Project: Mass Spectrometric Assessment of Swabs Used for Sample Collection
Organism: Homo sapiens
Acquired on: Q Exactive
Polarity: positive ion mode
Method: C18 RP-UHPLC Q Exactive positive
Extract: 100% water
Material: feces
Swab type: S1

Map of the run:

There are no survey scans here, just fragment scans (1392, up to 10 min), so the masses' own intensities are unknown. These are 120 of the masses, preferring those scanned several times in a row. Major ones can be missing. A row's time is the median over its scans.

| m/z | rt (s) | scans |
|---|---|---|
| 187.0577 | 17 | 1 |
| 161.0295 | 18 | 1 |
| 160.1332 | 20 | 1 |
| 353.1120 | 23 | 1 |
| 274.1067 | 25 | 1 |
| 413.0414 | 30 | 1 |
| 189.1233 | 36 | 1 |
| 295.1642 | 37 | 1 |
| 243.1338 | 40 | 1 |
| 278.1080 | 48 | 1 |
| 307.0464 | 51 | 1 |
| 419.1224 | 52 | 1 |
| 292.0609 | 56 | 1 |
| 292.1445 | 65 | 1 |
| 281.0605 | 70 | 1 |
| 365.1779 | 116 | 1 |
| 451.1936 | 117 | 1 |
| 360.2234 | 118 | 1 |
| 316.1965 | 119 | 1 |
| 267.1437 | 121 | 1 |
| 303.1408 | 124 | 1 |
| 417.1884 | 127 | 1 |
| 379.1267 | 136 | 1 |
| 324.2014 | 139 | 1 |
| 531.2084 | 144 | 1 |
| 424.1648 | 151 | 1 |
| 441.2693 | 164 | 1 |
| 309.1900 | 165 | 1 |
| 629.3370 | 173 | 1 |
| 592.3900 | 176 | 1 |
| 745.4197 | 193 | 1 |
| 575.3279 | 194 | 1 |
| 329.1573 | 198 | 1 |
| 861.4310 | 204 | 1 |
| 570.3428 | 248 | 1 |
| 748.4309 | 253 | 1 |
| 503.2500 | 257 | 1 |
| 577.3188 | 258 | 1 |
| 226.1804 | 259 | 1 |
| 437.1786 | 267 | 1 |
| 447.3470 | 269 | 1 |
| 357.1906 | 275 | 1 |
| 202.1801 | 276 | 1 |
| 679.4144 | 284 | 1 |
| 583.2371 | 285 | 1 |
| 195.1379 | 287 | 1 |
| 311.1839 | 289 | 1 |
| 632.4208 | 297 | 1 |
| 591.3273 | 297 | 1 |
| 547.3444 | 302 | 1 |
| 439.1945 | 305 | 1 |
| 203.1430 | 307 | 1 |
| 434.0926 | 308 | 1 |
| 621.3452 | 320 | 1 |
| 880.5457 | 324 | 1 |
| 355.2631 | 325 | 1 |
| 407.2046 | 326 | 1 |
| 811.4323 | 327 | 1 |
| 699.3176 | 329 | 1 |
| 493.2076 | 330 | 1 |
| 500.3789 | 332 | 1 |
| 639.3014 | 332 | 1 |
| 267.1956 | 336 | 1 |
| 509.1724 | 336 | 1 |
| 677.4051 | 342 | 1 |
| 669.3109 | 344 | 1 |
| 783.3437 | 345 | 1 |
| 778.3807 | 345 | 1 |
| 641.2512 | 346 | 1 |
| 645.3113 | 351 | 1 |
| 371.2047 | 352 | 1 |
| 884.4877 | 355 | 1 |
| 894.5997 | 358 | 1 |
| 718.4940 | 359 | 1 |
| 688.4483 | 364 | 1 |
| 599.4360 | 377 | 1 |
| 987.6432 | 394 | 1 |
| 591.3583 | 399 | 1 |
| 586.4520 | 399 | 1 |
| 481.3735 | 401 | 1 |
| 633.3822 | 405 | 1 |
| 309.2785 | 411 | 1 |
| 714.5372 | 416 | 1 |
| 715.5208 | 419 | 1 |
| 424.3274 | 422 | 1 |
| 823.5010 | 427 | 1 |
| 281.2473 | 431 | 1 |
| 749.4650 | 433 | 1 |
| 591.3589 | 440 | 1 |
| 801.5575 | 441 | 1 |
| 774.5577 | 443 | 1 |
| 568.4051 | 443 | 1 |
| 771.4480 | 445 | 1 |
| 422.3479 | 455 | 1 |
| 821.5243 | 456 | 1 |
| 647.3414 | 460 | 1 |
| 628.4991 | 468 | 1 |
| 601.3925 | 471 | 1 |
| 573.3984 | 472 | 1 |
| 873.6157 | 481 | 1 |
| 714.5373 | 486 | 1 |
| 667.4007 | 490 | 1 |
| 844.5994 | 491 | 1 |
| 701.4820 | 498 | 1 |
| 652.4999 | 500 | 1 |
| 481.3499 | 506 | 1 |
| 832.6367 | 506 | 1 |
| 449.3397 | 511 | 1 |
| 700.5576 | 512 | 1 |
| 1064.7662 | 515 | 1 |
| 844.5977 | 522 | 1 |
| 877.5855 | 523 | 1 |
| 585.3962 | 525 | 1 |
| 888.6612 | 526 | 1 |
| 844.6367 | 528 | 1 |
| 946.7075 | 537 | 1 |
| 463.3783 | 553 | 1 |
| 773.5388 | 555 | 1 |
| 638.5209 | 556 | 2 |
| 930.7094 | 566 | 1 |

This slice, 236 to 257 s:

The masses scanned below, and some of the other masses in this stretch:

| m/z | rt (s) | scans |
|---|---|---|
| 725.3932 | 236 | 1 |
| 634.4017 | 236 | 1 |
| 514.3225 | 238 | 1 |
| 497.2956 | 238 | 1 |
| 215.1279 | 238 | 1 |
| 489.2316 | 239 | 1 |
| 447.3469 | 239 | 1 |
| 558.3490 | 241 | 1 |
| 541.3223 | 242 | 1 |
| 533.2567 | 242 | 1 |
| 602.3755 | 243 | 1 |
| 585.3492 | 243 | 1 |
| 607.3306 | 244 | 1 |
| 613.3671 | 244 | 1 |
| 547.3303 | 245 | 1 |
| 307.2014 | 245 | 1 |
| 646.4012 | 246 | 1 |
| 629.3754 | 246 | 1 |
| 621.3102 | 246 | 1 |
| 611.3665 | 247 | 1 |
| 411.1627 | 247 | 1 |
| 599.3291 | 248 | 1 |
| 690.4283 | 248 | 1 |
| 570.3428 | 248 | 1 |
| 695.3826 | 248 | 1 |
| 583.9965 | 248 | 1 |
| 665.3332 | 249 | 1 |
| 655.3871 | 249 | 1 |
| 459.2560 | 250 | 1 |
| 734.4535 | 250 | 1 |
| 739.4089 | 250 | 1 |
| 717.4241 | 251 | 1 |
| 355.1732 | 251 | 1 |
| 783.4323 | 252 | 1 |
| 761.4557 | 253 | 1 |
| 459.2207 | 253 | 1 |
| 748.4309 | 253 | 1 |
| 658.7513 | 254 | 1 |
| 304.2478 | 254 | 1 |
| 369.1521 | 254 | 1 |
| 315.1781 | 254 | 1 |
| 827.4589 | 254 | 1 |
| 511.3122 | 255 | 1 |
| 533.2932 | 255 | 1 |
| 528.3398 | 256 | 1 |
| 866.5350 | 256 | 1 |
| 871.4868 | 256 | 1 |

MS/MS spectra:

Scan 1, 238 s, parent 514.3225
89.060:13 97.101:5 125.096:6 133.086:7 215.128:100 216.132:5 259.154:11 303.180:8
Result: C23H48NO11+; most likely C23H44O11 as [M+NH4]+. No structure assigned. (p = 0.87).
Candidates for C23H44O11 [M+NH4]+, with the chance of each: O=C(O)CCCCCCCC(=O)OCCOCCOCCOCCOCCOCCOCCO (in silico) 0.15; O=C(CCCCCCCC(=O)OCCOCCOCCOCCO)OCCOCCOCCO (in silico) 0.07; none of these 0.78
Fragment ions: m/z 89.060 C4H9O2+; m/z 97.101 C7H13+; m/z 125.096 C8H13O+; m/z 215.128 C11H19O4+; m/z 259.154 C13H23O5+

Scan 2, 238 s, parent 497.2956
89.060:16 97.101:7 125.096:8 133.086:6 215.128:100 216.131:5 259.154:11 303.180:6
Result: Appears at about the same time as scan 1, and together they fit one molecule, C23H44O11, as [M+NH4]+ there and [M+H]+ here. That would make the ion C23H45O11+.
Candidates for C23H44O11 [M+H]+, with the chance of each: O=C(CCCCCCCC(=O)OCCOCCOCCOCCO)OCCOCCOCCO (in silico) 0.08; O=C(O)CCCCCCCC(=O)OCCOCCOCCOCCOCCOCCOCCO (in silico) 0.05; none of these 0.87
Fragment ions: m/z 89.060 C4H9O2+; m/z 97.101 C7H13+; m/z 125.096 C8H13O+; m/z 215.128 C11H19O4+; m/z 259.154 C13H23O5+; m/z 303.180 C15H27O6+

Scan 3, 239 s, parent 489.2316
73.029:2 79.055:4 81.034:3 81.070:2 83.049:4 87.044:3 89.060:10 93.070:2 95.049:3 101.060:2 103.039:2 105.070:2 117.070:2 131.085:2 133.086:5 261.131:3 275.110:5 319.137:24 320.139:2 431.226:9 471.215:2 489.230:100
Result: C21H38NaO11+; most likely C21H38O11 as [M+Na]+. No structure assigned. (p = 0.80).
Fragment ions: m/z 73.029 C3H5O2+; m/z 79.055 C6H7+; m/z 81.034 C5H5O+; m/z 81.070 C6H9+; m/z 83.049 C5H7O+; m/z 87.044 C4H7O2+; m/z 89.060 C4H9O2+; m/z 93.070 C7H9+; m/z 95.049 C6H7O+; m/z 101.060 C5H9O2+; m/z 103.039 C4H7O3+; m/z 105.070 C8H9+; m/z 117.070 C9H9+; m/z 131.085 C10H11+; m/z 261.131 C10H22NaO6+; m/z 275.110 C10H20NaO7+; m/z 319.137 C12H24NaO8+; m/z 431.226 C19H36NaO9+; m/z 489.230 C21H38NaO11+ precursor

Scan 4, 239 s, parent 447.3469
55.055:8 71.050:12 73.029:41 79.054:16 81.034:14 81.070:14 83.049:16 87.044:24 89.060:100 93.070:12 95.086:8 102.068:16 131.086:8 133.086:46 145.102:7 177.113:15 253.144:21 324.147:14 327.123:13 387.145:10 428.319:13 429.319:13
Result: Fragments with one fitting formula: 145.102 C11H13+, 131.086 C10H11+, 95.086 C7H11+, 93.070 C7H9+, 89.060 C4H9O2+, 87.044 C4H7O2+, 83.049 C5H7O+, 81.070 C6H9+, 81.034 C5H5O+, 79.054 C6H7+, 73.029 C3H5O2+, 71.050 C4H7O+, 55.055 C4H7+. Often a marker: 89.060 (polyethylene glycol unit); isomers are possible. No confident formula. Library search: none.

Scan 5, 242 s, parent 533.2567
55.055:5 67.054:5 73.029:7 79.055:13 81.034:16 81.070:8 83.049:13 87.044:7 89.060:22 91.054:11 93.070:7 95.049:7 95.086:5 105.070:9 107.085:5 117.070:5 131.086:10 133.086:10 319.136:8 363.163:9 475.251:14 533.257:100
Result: Fragments with one fitting formula: 131.086 C10H11+, 117.070 C9H9+, 107.085 C8H11+, 105.070 C8H9+, 95.086 C7H11+, 95.049 C6H7O+, 93.070 C7H9+, 91.054 C7H7+, 89.060 C4H9O2+, 87.044 C4H7O2+, 83.049 C5H7O+, 81.070 C6H9+, 81.034 C5H5O+, 79.055 C6H7+, 73.029 C3H5O2+, 67.054 C5H7+, 55.055 C4H7+. Often a marker: 91.054 (benzyl or tropylium), 89.060 (polyethylene glycol unit); isomers are possible. Tentative formulas, best first: C23H42NaO12+, score 0.46; C29H41O7S+, score 0.45. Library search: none.

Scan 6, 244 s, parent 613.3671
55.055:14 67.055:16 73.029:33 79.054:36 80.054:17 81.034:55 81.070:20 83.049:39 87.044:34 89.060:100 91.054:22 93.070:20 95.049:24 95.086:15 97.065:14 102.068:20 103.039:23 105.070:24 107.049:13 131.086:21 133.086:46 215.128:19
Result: Fragments with one fitting formula: 131.086 C10H11+, 107.049 C7H7O+, 105.070 C8H9+, 103.039 C4H7O3+, 97.065 C6H9O+, 95.086 C7H11+, 95.049 C6H7O+, 93.070 C7H9+, 91.054 C7H7+, 89.060 C4H9O2+, 87.044 C4H7O2+, 83.049 C5H7O+, 81.070 C6H9+, 81.034 C5H5O+, 79.054 C6H7+, 73.029 C3H5O2+, 67.055 C5H7+, 55.055 C4H7+. Often a marker: 91.054 (benzyl or tropylium), 89.060 (polyethylene glycol unit); isomers are possible. No confident formula. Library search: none.

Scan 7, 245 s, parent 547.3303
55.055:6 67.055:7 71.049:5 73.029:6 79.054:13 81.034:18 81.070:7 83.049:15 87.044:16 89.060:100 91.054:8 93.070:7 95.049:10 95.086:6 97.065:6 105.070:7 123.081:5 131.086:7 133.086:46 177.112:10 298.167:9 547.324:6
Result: Tentatively dodecaethylene glycol, OCCOCCOCCOCCOCCOCCOCCOCCOCCOCCOCCOCCO (C24H50O13, [M+H]+). (p = 0.60).
Candidates for C24H50O13 [M+H]+, with the chance of each: dodecaethylene glycol, OCCOCCOCCOCCOCCOCCOCCOCCOCCOCCOCCOCCO 0.60; none of these 0.40
Fragment ions: m/z 55.055 C4H7+; m/z 67.055 C5H7+; m/z 71.049 C4H7O+; m/z 73.029 C3H5O2+; m/z 79.054 C6H7+; m/z 81.034 C5H5O+; m/z 81.070 C6H9+; m/z 83.049 C5H7O+; m/z 87.044 C4H7O2+; m/z 89.060 C4H9O2+; m/z 91.054 C7H7+; m/z 93.070 C7H9+; m/z 95.049 C6H7O+; m/z 95.086 C7H11+; m/z 97.065 C6H9O+; m/z 105.070 C8H9+; m/z 123.081 C8H11O+; m/z 131.086 C10H11+

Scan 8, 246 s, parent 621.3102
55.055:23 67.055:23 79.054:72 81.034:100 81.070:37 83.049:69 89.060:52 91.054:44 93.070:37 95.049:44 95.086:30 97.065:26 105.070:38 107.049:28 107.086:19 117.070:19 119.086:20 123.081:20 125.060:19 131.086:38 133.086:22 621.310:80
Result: Fragments with one fitting formula: 131.086 C10H11+, 125.060 C7H9O2+, 123.081 C8H11O+, 119.086 C9H11+, 117.070 C9H9+, 107.086 C8H11+, 107.049 C7H7O+, 105.070 C8H9+, 97.065 C6H9O+, 95.086 C7H11+, 95.049 C6H7O+, 93.070 C7H9+, 91.054 C7H7+, 89.060 C4H9O2+, 83.049 C5H7O+, 81.070 C6H9+, 81.034 C5H5O+, 79.054 C6H7+, 67.055 C5H7+, 55.055 C4H7+. Often a marker: 91.054 (benzyl or tropylium), 89.060 (polyethylene glycol unit); isomers are possible. Tentative formulas, best first: C29H49O14+, score 0.46. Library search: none.

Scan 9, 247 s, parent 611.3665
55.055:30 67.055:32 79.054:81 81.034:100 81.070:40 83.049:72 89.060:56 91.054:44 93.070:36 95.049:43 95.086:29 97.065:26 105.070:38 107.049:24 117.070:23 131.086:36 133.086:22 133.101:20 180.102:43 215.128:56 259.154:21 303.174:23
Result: Fragments with one fitting formula: 131.086 C10H11+, 117.070 C9H9+, 107.049 C7H7O+, 105.070 C8H9+, 97.065 C6H9O+, 95.086 C7H11+, 95.049 C6H7O+, 93.070 C7H9+, 91.054 C7H7+, 89.060 C4H9O2+, 83.049 C5H7O+, 81.070 C6H9+, 81.034 C5H5O+, 79.054 C6H7+, 67.055 C5H7+, 55.055 C4H7+. Often a marker: 91.054 (benzyl or tropylium), 89.060 (polyethylene glycol unit); isomers are possible. No confident formula. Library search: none.

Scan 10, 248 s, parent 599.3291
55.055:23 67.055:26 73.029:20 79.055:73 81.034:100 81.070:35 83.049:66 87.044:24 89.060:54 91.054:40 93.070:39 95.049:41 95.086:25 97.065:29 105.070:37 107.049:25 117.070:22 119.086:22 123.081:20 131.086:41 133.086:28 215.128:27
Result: Fragments with one fitting formula: 131.086 C10H11+, 123.081 C8H11O+, 119.086 C9H11+, 117.070 C9H9+, 107.049 C7H7O+, 105.070 C8H9+, 97.065 C6H9O+, 95.086 C7H11+, 95.049 C6H7O+, 93.070 C7H9+, 91.054 C7H7+, 89.060 C4H9O2+, 87.044 C4H7O2+, 83.049 C5H7O+, 81.070 C6H9+, 81.034 C5H5O+, 79.055 C6H7+, 73.029 C3H5O2+, 67.055 C5H7+, 55.055 C4H7+. Often a marker: 91.054 (benzyl or tropylium), 89.060 (polyethylene glycol unit); isomers are possible. Tentative formulas, best first: C27H51O14+, score 0.28. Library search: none.

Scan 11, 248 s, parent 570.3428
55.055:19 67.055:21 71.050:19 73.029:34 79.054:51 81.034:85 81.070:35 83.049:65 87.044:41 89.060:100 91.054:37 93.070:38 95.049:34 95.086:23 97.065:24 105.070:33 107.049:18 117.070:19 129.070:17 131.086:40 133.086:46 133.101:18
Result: Tentative formulas, best first: C33H48NO7+, score 0.84. Assuming C33H48NO7+: peaks explained: 131.086 C10H11+, 129.070 C10H9+, 117.070 C9H9+, 107.049 C7H7O+, 105.070 C8H9+, 97.065 C6H9O+, 95.086 C7H11+, 95.049 C6H7O+, 93.070 C7H9+, 91.054 C7H7+, 87.044 C4H7O2+, 83.049 C5H7O+, 81.070 C6H9+, 81.034 C5H5O+, 79.054 C6H7+, 73.029 C3H5O2+, 71.050 C4H7O+, 67.055 C5H7+, 55.055 C4H7+. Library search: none.

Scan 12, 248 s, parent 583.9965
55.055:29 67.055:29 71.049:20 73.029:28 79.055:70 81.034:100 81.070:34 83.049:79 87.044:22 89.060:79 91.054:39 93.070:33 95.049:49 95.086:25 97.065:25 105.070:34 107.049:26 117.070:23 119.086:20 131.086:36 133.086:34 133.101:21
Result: Fragments with one fitting formula: 131.086 C10H11+, 119.086 C9H11+, 117.070 C9H9+, 107.049 C7H7O+, 105.070 C8H9+, 97.065 C6H9O+, 95.086 C7H11+, 95.049 C6H7O+, 93.070 C7H9+, 91.054 C7H7+, 89.060 C4H9O2+, 87.044 C4H7O2+, 83.049 C5H7O+, 81.070 C6H9+, 81.034 C5H5O+, 79.055 C6H7+, 73.029 C3H5O2+, 71.049 C4H7O+, 67.055 C5H7+, 55.055 C4H7+. Often a marker: 91.054 (benzyl or tropylium), 89.060 (polyethylene glycol unit); isomers are possible. No confident formula. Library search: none.

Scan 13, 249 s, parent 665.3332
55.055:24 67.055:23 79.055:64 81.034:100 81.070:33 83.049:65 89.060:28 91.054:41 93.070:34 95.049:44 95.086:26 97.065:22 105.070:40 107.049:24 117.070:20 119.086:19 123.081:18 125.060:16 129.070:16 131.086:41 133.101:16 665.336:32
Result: Fragments with one fitting formula: 131.086 C10H11+, 129.070 C10H9+, 125.060 C7H9O2+, 123.081 C8H11O+, 119.086 C9H11+, 117.070 C9H9+, 107.049 C7H7O+, 105.070 C8H9+, 97.065 C6H9O+, 95.086 C7H11+, 95.049 C6H7O+, 93.070 C7H9+, 91.054 C7H7+, 89.060 C4H9O2+, 83.049 C5H7O+, 81.070 C6H9+, 81.034 C5H5O+, 79.055 C6H7+, 67.055 C5H7+, 55.055 C4H7+. Often a marker: 91.054 (benzyl or tropylium), 89.060 (polyethylene glycol unit); isomers are possible. Tentative formulas, best first: C38H49O10+, score 0.19; C26H53N2O17+, score 0.16. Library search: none.

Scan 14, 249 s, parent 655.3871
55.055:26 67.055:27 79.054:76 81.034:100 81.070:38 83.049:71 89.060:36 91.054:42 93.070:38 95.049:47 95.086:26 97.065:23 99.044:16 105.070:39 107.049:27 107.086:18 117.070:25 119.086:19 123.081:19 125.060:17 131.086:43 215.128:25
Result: Fragments with one fitting formula: 131.086 C10H11+, 125.060 C7H9O2+, 123.081 C8H11O+, 119.086 C9H11+, 117.070 C9H9+, 107.086 C8H11+, 107.049 C7H7O+, 105.070 C8H9+, 99.044 C5H7O2+, 97.065 C6H9O+, 95.086 C7H11+, 95.049 C6H7O+, 93.070 C7H9+, 91.054 C7H7+, 89.060 C4H9O2+, 83.049 C5H7O+, 81.070 C6H9+, 81.034 C5H5O+, 79.054 C6H7+, 67.055 C5H7+, 55.055 C4H7+. Often a marker: 91.054 (benzyl or tropylium), 89.060 (polyethylene glycol unit); isomers are possible. Tentative formulas, best first: C35H61O7P2+, score 0.25. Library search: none.

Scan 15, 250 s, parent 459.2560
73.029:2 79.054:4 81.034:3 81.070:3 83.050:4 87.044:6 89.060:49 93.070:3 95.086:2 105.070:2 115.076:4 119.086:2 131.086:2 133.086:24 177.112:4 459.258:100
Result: Fragments with one fitting formula: 115.076 C6H11O2+, 93.070 C7H9+, 89.060 C4H9O2+, 87.044 C4H7O2+, 83.050 C5H7O+, 81.070 C6H9+, 81.034 C5H5O+, 79.054 C6H7+. Often a marker: 89.060 (polyethylene glycol unit); isomers are possible. Tentative formulas, best first: C21H40NaO9+, score 0.13. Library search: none.

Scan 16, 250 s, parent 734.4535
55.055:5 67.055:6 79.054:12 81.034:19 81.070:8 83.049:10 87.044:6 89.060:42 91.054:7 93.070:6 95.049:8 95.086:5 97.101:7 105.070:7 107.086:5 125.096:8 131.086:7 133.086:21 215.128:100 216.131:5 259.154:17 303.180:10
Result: C33H68NO16+; most likely C33H64O16 as [M+NH4]+. No structure assigned. This scan alone may not settle the call. (p = 0.80).
Fragment ions: m/z 55.055 C4H7+; m/z 67.055 C5H7+; m/z 79.054 C6H7+; m/z 81.034 C5H5O+; m/z 81.070 C6H9+; m/z 83.049 C5H7O+; m/z 87.044 C4H7O2+; m/z 89.060 C4H9O2+; m/z 91.054 C7H7+; m/z 93.070 C7H9+; m/z 95.049 C6H7O+; m/z 95.086 C7H11+; m/z 97.101 C7H13+; m/z 105.070 C8H9+; m/z 107.086 C8H11+; m/z 125.096 C8H13O+; m/z 131.086 C10H11+; m/z 215.128 C11H19O4+; m/z 259.154 C13H23O5+; m/z 303.180 C15H27O6+

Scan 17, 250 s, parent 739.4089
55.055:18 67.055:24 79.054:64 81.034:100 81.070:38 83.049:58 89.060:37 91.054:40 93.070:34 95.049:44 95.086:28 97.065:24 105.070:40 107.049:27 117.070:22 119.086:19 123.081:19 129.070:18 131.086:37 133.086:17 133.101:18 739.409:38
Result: Appears at about the same time as scan 16, and together they fit one molecule, C33H64O16, as [M+NH4]+ there and [M+Na]+ here. So this ion is probably C33H64NaO16+.
Fragment ions: m/z 55.055 C4H7+; m/z 67.055 C5H7+; m/z 79.054 C6H7+; m/z 81.034 C5H5O+; m/z 81.070 C6H9+; m/z 83.049 C5H7O+; m/z 89.060 C4H9O2+; m/z 91.054 C7H7+; m/z 93.070 C7H9+; m/z 95.049 C6H7O+; m/z 95.086 C7H11+; m/z 97.065 C6H9O+; m/z 105.070 C8H9+; m/z 107.049 C7H7O+; m/z 117.070 C9H9+; m/z 119.086 C9H11+; m/z 123.081 C8H11O+; m/z 129.070 C10H9+; m/z 131.086 C10H11+; m/z 739.409 C33H64NaO16+ precursor

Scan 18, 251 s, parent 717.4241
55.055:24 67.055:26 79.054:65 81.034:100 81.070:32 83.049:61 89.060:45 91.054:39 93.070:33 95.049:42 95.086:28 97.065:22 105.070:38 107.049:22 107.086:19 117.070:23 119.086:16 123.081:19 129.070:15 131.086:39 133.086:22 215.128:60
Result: Fragments with one fitting formula: 131.086 C10H11+, 129.070 C10H9+, 123.081 C8H11O+, 119.086 C9H11+, 117.070 C9H9+, 107.086 C8H11+, 107.049 C7H7O+, 105.070 C8H9+, 97.065 C6H9O+, 95.086 C7H11+, 95.049 C6H7O+, 93.070 C7H9+, 91.054 C7H7+, 89.060 C4H9O2+, 83.049 C5H7O+, 81.070 C6H9+, 81.034 C5H5O+, 79.054 C6H7+, 67.055 C5H7+, 55.055 C4H7+. Often a marker: 91.054 (benzyl or tropylium), 89.060 (polyethylene glycol unit); isomers are possible. No confident formula. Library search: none.

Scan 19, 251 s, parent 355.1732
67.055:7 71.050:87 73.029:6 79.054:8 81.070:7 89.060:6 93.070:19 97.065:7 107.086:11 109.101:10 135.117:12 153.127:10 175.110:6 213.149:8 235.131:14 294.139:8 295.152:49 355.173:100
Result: C16H28NaO7+; most likely C16H28O7 as [M+Na]+. No structure assigned. (p = 0.82).
Fragment ions: m/z 67.055 C5H7+; m/z 71.050 C4H7O+; m/z 73.029 C3H5O2+; m/z 79.054 C6H7+; m/z 81.070 C6H9+; m/z 89.060 C4H9O2+; m/z 93.070 C7H9+; m/z 97.065 C6H9O+; m/z 107.086 C8H11+; m/z 109.101 C8H13+; m/z 135.117 C10H15+; m/z 153.127 C10H17O+; m/z 175.110 C10H16NaO+; m/z 213.149 C12H21O3+; m/z 235.131 C12H20NaO3+; m/z 295.152 C14H24NaO5+; m/z 355.173 C16H28NaO7+ precursor

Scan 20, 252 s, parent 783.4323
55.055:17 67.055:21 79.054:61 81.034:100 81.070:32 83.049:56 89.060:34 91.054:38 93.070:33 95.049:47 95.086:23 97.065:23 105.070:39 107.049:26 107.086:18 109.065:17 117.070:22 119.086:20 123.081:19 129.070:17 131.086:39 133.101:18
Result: Ion formula probably C35H68NaO17+. Another ion of the same compound would help confirm this. (p = 0.65).
Fragment ions: m/z 55.055 C4H7+; m/z 67.055 C5H7+; m/z 79.054 C6H7+; m/z 81.034 C5H5O+; m/z 81.070 C6H9+; m/z 83.049 C5H7O+; m/z 89.060 C4H9O2+; m/z 91.054 C7H7+; m/z 93.070 C7H9+; m/z 95.049 C6H7O+; m/z 95.086 C7H11+; m/z 97.065 C6H9O+; m/z 105.070 C8H9+; m/z 107.049 C7H7O+; m/z 107.086 C8H11+; m/z 109.065 C7H9O+; m/z 117.070 C9H9+; m/z 119.086 C9H11+; m/z 123.081 C8H11O+; m/z 129.070 C10H9+; m/z 131.086 C10H11+

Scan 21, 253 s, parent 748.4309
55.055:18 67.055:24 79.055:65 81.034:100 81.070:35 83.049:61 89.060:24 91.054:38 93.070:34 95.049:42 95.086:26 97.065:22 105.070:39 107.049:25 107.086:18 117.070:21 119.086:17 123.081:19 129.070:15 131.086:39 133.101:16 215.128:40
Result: Fragments with one fitting formula: 131.086 C10H11+, 129.070 C10H9+, 123.081 C8H11O+, 119.086 C9H11+, 117.070 C9H9+, 107.086 C8H11+, 107.049 C7H7O+, 105.070 C8H9+, 97.065 C6H9O+, 95.086 C7H11+, 95.049 C6H7O+, 93.070 C7H9+, 91.054 C7H7+, 89.060 C4H9O2+, 83.049 C5H7O+, 81.070 C6H9+, 81.034 C5H5O+, 79.055 C6H7+, 67.055 C5H7+, 55.055 C4H7+. Often a marker: 91.054 (benzyl or tropylium), 89.060 (polyethylene glycol unit); isomers are possible. Tentative formulas, best first: C33H66NO17+, score 0.17. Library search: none.

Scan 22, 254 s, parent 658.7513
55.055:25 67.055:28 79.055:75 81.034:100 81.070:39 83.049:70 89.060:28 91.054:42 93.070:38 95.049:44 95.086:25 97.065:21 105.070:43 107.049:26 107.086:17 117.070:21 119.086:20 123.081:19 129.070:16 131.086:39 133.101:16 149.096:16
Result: Fragments with one fitting formula: 149.096 C10H13O+, 131.086 C10H11+, 129.070 C10H9+, 123.081 C8H11O+, 119.086 C9H11+, 117.070 C9H9+, 107.086 C8H11+, 107.049 C7H7O+, 105.070 C8H9+, 97.065 C6H9O+, 95.086 C7H11+, 95.049 C6H7O+, 93.070 C7H9+, 91.054 C7H7+, 89.060 C4H9O2+, 83.049 C5H7O+, 81.070 C6H9+, 81.034 C5H5O+, 79.055 C6H7+, 67.055 C5H7+, 55.055 C4H7+. Often a marker: 91.054 (benzyl or tropylium), 89.060 (polyethylene glycol unit); isomers are possible. No confident formula. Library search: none.

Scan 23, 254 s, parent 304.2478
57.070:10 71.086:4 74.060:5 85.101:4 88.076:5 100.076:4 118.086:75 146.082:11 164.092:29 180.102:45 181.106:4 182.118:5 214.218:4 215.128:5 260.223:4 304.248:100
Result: C16H34NO4+; most likely C16H34NO4 as [M]+. No structure assigned. (p = 0.89). Class: Carboxylic acids and derivatives.
Candidates for C16H34NO4 [M]+, with the chance of each: CCCCCCCCCC[N+](CCO)(CCO)CC(=O)O (in silico) 0.21; none of these 0.79
Fragment ions: m/z 57.070 C4H9+; m/z 71.086 C5H11+; m/z 74.060 C3H8NO+; m/z 85.101 C6H13+; m/z 88.076 C4H10NO+; m/z 100.076 C5H10NO+; m/z 118.086 C5H12NO2+; m/z 146.082 C6H12NO3+; m/z 164.092 C6H14NO4+; m/z 214.218 C13H28NO+; m/z 260.223 C14H30NO3+; m/z 304.248 C16H34NO4+ precursor

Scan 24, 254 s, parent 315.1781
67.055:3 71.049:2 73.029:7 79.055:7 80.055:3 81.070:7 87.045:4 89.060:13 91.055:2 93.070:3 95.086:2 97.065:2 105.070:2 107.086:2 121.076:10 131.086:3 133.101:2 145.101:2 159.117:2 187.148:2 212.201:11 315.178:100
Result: Fragments with one fitting formula: 159.117 C12H15+, 145.101 C11H13+, 121.076 C7H9N2+, 107.086 C8H11+, 105.070 C8H9+, 97.065 C6H9O+, 95.086 C7H11+, 93.070 C7H9+, 91.055 C7H7+, 89.060 C4H9O2+, 87.045 C4H7O2+, 81.070 C6H9+, 79.055 C6H7+, 73.029 C3H5O2+, 71.049 C4H7O+, 67.055 C5H7+. Often a marker: 91.055 (benzyl or tropylium), 89.060 (polyethylene glycol unit); isomers are possible. No confident formula. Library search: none.

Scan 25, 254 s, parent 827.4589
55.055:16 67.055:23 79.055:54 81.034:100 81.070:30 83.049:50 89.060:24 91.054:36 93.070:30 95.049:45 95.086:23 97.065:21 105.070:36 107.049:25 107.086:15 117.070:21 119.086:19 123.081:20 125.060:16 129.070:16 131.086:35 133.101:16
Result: Fragments with one fitting formula: 131.086 C10H11+, 129.070 C10H9+, 125.060 C7H9O2+, 123.081 C8H11O+, 119.086 C9H11+, 117.070 C9H9+, 107.086 C8H11+, 107.049 C7H7O+, 105.070 C8H9+, 97.065 C6H9O+, 95.086 C7H11+, 95.049 C6H7O+, 93.070 C7H9+, 91.054 C7H7+, 89.060 C4H9O2+, 83.049 C5H7O+, 81.070 C6H9+, 81.034 C5H5O+, 79.055 C6H7+, 67.055 C5H7+, 55.055 C4H7+. Often a marker: 91.054 (benzyl or tropylium), 89.060 (polyethylene glycol unit); isomers are possible. No confident formula. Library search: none.

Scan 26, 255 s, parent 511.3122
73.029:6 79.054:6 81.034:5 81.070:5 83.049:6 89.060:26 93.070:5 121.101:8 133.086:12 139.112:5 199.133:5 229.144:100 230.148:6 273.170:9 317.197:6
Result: Ion formula probably C24H47O11+. (p = 0.68).
Fragment ions: m/z 73.029 C3H5O2+; m/z 79.054 C6H7+; m/z 81.034 C5H5O+; m/z 81.070 C6H9+; m/z 83.049 C5H7O+; m/z 89.060 C4H9O2+; m/z 93.070 C7H9+; m/z 121.101 C9H13+; m/z 139.112 C9H15O+; m/z 199.133 C11H19O3+; m/z 229.144 C12H21O4+; m/z 273.170 C14H25O5+; m/z 317.197 C16H29O6+

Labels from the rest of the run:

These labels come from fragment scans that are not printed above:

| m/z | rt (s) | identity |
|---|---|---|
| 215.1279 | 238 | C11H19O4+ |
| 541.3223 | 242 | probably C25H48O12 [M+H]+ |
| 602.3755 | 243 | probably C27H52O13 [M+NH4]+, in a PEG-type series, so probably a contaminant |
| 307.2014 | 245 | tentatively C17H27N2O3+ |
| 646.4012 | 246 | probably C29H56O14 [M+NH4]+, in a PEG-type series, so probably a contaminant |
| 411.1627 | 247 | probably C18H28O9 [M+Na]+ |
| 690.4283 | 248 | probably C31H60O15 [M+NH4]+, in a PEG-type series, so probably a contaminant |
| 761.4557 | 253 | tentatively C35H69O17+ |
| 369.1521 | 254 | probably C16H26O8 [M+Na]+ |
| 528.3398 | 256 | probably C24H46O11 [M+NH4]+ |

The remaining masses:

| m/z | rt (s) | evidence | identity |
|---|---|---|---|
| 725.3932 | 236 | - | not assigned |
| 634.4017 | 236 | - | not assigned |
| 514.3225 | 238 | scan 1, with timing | probably [M+NH4]+ of the molecule that gives 497.2956 (C23H44O11) |
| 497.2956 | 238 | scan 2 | probably C23H44O11 [M+H]+ |
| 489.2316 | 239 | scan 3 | probably C21H38O11 [M+Na]+ |
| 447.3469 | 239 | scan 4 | not assigned |
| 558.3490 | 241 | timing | probably [M+NH4]+ of the molecule that gives 541.3223 (C25H48O12) |
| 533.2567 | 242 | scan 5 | not assigned |
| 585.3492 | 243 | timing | probably [M+H]+ of the molecule that gives 602.3755 (C27H52O13), in a PEG-type series, so probably a contaminant |
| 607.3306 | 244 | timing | probably [M+Na]+ of the molecule that gives 602.3755 (C27H52O13), in a PEG-type series, so probably a contaminant |
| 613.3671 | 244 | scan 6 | not assigned |
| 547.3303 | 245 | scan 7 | tentatively dodecaethylene glycol, C24H50O13 [M+H]+, usually a lab contaminant |
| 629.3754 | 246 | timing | probably [M+H]+ of the molecule that gives 646.4012 (C29H56O14), in a PEG-type series, so probably a contaminant |
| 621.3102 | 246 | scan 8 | not assigned |
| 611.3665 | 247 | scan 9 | not assigned |
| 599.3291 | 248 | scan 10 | not assigned |
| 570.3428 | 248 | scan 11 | not assigned |
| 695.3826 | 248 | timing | probably [M+Na]+ of the molecule that gives 690.4283 (C31H60O15), in a PEG-type series, so probably a contaminant |
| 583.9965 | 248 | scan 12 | not assigned |
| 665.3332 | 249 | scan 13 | not assigned |
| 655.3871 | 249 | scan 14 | not assigned |
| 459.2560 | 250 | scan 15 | not assigned |
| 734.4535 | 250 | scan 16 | probably C33H64O16 [M+NH4]+, in a PEG-type series, so probably a contaminant |
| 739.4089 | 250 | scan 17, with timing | probably [M+Na]+ of the molecule that gives 734.4535 (C33H64O16), in a PEG-type series, so probably a contaminant |
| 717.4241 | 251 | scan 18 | not assigned |
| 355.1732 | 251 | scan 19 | probably C16H28O7 [M+Na]+ |
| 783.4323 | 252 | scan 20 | tentatively C35H68NaO17+, in a PEG-type series, so probably a contaminant |
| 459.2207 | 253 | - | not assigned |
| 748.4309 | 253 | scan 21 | not assigned |
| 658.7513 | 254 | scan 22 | not assigned |
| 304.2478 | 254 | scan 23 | probably C16H34NO4 [M]+ |
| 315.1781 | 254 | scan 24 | not assigned |
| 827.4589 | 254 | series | likely a PEG-type polymer or detergent, one of a series with steps of C2H4O |
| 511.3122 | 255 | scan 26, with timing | probably [M+H]+ of the molecule that gives 528.3398 (C24H46O11) |
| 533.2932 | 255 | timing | probably [M+Na]+ of the molecule that gives 528.3398 (C24H46O11) |
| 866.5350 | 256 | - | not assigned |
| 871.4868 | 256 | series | likely a PEG-type polymer or detergent, one of a series with steps of C2H4O |

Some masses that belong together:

- At 238 s, 2 masses probably come from one molecule, C23H44O11: 497.2956 [M+H]+ and 514.3225 [M+NH4]+.
- At 242 s, 2 masses probably come from one molecule, C25H48O12: 541.3223 [M+H]+ and 558.3490 [M+NH4]+.
- At 243 s, 3 masses probably come from one molecule, C27H52O13, in a PEG-type series, so probably a contaminant: 602.3755 [M+NH4]+, 585.3492 [M+H]+ and 607.3306 [M+Na]+.
- At 246 s, 2 masses probably come from one molecule, C29H56O14, in a PEG-type series, so probably a contaminant: 646.4012 [M+NH4]+ and 629.3754 [M+H]+.
- At 248 s, 2 masses probably come from one molecule, C31H60O15, in a PEG-type series, so probably a contaminant: 690.4283 [M+NH4]+ and 695.3826 [M+Na]+.
- At 250 s, 2 masses probably come from one molecule, C33H64O16, in a PEG-type series, so probably a contaminant: 734.4535 [M+NH4]+ and 739.4089 [M+Na]+.
- At 256 s, 3 masses probably come from one molecule, C24H46O11: 528.3398 [M+NH4]+, 511.3122 [M+H]+ and 533.2932 [M+Na]+.